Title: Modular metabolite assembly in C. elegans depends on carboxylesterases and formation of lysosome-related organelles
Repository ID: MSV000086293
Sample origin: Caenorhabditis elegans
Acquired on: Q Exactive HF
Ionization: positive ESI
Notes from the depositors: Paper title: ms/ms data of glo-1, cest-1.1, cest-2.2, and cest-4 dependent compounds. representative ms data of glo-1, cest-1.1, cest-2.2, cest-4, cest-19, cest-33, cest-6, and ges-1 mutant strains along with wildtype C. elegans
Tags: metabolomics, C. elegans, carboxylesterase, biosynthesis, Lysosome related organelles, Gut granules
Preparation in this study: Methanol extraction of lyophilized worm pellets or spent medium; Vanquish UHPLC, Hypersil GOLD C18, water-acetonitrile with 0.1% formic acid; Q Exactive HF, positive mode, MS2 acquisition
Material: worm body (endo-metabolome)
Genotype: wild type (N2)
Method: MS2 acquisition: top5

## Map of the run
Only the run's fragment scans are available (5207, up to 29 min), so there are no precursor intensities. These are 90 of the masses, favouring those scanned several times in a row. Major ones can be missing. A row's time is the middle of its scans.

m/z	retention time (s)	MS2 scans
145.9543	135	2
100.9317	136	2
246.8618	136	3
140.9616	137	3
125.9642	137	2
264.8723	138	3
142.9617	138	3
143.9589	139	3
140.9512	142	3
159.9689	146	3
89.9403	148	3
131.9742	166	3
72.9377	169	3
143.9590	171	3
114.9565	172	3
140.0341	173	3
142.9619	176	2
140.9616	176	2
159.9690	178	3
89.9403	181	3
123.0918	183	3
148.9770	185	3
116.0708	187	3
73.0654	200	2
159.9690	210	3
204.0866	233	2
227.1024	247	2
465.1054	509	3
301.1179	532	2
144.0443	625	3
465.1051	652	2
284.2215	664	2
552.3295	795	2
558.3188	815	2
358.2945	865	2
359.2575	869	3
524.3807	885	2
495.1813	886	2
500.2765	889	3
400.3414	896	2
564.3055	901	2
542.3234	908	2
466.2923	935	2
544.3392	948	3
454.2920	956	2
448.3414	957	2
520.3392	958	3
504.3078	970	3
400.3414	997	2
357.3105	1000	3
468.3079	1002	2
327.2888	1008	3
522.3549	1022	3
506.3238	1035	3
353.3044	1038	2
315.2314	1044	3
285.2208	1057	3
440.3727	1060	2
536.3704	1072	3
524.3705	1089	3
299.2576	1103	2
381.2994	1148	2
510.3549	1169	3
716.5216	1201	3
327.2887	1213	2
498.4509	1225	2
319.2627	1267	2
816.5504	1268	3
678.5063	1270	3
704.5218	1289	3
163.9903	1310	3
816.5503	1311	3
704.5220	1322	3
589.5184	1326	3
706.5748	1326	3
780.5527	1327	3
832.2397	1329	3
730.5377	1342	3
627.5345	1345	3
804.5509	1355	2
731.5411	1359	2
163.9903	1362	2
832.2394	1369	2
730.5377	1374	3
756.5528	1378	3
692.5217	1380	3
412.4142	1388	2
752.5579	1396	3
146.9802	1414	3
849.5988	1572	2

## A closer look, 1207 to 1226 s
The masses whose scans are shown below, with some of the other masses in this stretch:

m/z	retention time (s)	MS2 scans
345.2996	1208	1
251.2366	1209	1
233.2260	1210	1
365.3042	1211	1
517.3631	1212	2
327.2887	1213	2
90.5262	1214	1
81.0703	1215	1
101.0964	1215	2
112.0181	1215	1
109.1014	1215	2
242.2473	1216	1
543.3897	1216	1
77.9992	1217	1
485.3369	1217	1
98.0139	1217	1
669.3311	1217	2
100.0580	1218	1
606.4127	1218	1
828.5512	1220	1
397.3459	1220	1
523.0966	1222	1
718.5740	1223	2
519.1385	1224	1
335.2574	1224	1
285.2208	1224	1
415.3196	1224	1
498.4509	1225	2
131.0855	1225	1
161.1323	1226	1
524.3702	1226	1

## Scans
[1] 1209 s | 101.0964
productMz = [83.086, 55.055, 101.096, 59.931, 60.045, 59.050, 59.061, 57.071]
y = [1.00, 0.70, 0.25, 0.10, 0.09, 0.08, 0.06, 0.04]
Mass differences fit H2O to 83.086, C2H6O to 55.055. C6H13O+; most likely C6H12O as [M+H]+. No structure assigned. Estimated probability 0.89.
Structure candidates for C6H12O [M+H]+, most likely first: Ethyl isopropyl ketone, CCC(=O)C(C)C 0.12 | Methyl isobutyl ketone, CC(=O)CC(C)C 0.03 | not listed 0.85

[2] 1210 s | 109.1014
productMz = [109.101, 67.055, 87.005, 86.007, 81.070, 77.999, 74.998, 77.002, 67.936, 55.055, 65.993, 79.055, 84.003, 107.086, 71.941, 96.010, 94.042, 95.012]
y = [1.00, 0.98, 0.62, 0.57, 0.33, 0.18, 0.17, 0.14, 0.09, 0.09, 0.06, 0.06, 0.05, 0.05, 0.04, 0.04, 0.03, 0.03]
Mass differences fit C2H4 to 81.070, C3H6 to 67.055. The ion is C8H13+.

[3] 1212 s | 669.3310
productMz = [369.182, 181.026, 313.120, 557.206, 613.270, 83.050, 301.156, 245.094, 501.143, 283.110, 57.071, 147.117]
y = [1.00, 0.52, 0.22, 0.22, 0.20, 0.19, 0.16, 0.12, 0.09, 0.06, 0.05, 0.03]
Mass differences fit C4H8 to 613.270. Ion formula probably C34H55O9P2+.

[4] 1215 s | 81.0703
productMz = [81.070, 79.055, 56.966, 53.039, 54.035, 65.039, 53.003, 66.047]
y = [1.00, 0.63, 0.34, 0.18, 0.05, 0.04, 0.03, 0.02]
Mass differences fit C2H4 to 53.039. Small ions: 79.055 C6H7+. Formula: undetermined. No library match.

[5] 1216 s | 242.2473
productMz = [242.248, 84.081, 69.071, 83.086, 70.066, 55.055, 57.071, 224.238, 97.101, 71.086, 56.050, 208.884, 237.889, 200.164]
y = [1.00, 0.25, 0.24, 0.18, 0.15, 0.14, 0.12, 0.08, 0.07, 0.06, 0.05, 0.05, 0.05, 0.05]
C15H32NO+; most likely C15H31NO as [M+H]+. No structure assigned. Estimated probability 0.91.

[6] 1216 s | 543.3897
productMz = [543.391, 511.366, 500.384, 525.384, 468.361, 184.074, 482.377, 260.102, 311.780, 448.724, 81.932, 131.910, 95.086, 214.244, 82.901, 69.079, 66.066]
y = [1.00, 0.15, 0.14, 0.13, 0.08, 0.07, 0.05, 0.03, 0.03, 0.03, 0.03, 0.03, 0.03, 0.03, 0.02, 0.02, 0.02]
Mass differences fit CH4O to 511.366. Small ions: 95.086 C7H11+. Formula: undetermined. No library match.

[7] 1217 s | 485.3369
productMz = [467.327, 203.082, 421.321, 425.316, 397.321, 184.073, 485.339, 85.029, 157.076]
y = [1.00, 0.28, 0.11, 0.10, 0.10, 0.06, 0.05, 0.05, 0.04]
C29H45N2O4+; most likely C29H44N2O4 as [M+H]+. No structure assigned. Estimated probability 0.71.

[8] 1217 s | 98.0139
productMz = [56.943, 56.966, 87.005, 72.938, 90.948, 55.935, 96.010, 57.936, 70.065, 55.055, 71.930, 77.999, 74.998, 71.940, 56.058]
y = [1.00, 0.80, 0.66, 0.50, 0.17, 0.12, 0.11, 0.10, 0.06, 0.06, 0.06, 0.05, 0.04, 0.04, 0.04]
Likely inorganic or metal-containing ion. Estimated probability 0.80.

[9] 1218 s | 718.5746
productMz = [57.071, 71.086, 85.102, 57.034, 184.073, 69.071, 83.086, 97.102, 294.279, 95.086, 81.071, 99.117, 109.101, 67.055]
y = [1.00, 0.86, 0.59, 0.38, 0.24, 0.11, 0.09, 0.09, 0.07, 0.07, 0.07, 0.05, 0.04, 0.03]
C40H81NO7P+; most likely C40H80NO7P as [M+H]+. No structure assigned. Estimated probability 0.80. Class: Glycerophospholipids.

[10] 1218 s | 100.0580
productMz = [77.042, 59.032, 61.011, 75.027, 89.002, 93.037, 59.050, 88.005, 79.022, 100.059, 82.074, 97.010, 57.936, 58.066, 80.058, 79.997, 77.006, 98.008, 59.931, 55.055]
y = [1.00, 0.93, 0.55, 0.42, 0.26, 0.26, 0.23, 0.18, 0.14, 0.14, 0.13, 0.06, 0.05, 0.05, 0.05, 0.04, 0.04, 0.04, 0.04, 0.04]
Formula: undetermined. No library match.

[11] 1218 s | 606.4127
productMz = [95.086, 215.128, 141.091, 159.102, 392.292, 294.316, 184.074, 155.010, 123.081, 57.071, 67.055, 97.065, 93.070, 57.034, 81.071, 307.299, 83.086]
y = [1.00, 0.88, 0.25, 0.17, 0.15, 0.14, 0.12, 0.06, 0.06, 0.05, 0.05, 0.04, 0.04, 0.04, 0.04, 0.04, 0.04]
Small ions: 141.091 C8H13O2+, 123.081 C8H11O+, 95.086 C7H11+, 57.071 C4H9+. Formula candidates: C31H61NO8P+ 0.77. The first would be C31H60NO8P as [M+H]+. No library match.

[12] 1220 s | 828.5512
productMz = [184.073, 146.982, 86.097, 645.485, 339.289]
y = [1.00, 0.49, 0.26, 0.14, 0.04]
Ion formula probably C46H80NNaO8P+. Estimated probability 0.85. Class: Glycerophospholipids.

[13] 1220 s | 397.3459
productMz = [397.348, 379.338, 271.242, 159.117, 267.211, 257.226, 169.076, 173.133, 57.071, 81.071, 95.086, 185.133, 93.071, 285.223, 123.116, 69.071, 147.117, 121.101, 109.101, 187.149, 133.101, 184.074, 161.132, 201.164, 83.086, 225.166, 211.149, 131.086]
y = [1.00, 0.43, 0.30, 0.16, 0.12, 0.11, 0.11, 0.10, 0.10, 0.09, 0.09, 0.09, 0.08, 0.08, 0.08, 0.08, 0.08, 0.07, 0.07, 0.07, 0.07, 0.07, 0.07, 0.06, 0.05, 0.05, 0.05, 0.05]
The ion is C28H45O+. Estimated probability 1.00. Class: Steroids and steroid derivatives.

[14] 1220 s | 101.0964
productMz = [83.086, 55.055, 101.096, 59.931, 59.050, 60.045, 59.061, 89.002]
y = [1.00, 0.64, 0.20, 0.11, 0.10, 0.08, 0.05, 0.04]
Mass differences fit H2O to 83.086, C2H6O to 55.055. C6H13O+; most likely C6H12O as [M+H]+. No structure assigned. Estimated probability 0.73.

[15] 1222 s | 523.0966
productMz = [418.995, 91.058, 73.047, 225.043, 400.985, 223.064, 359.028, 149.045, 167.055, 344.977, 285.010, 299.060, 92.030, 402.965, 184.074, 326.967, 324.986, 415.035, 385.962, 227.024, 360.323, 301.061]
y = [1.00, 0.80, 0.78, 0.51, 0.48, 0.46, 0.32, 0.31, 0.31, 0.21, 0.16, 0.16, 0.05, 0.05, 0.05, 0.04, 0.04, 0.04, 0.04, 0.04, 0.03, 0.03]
Likely siloxane background ion. Estimated probability 0.95.

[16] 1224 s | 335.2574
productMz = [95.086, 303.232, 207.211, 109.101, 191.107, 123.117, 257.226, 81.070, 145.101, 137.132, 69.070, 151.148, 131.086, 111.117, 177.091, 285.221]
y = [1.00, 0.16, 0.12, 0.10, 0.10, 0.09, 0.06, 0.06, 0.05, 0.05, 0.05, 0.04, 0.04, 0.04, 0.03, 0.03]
C21H35O3+; most likely C21H34O3 as [M+H]+. No structure assigned. Estimated probability 0.72.
Structure candidates for C21H34O3 [M+H]+, most likely first: COC12CCC3(C)C(CCC3C(C)CCCC(C)C)C1=CC(=O)O2 (in silico) 0.12 | not listed 0.88

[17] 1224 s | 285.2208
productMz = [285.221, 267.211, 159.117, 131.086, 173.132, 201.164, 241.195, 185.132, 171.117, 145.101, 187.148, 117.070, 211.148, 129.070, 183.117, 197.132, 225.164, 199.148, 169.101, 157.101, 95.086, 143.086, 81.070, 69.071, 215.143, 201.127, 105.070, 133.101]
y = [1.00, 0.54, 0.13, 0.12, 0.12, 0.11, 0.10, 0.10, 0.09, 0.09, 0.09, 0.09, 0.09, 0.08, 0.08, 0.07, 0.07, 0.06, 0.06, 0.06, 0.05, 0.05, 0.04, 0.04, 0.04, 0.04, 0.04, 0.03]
Mass differences fit H2O to 267.211. The ion is C20H29O+. Estimated probability 1.00.

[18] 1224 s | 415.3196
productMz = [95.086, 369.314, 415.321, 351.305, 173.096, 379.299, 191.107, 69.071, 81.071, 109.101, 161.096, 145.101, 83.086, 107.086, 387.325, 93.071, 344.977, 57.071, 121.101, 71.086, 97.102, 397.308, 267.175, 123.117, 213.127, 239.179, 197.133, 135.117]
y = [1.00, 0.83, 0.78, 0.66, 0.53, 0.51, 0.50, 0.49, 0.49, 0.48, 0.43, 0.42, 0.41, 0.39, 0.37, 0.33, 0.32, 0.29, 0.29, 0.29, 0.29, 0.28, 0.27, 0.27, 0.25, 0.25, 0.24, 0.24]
The ion is C27H43O3+. Estimated probability 0.99.

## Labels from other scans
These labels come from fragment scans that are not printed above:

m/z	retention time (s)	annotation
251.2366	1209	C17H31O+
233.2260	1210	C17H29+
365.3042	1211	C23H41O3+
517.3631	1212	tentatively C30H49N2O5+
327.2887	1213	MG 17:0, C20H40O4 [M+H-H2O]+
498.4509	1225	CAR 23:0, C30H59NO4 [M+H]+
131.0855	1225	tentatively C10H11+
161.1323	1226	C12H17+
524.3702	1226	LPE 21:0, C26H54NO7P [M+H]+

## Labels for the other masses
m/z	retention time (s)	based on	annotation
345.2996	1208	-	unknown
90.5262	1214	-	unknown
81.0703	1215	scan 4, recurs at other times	unknown (perhaps background, or a peak's tail)
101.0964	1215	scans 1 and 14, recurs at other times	probably C6H12O [M+H]+ (perhaps background, or a peak's tail)
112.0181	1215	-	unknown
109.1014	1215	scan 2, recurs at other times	probably C8H13+ (perhaps background, or a peak's tail)
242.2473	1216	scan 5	probably C15H31NO [M+H]+
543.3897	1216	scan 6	unknown
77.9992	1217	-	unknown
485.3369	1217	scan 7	probably C29H44N2O4 [M+H]+
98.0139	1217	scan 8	probably an inorganic or metal-containing ion
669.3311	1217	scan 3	tentatively C34H55O9P2+
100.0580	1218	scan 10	unknown
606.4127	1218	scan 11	unknown
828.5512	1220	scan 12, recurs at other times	tentatively C46H80NNaO8P+ (perhaps background, or a peak's tail)
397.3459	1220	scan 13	C28H45O+
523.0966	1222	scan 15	probably a siloxane background ion
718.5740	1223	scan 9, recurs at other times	probably C40H80NO7P [M+H]+ (perhaps background, or a peak's tail)
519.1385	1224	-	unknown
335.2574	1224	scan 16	probably C21H34O3 [M+H]+
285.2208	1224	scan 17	C20H29O+
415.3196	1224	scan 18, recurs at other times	C27H43O3+ (perhaps background, or a peak's tail)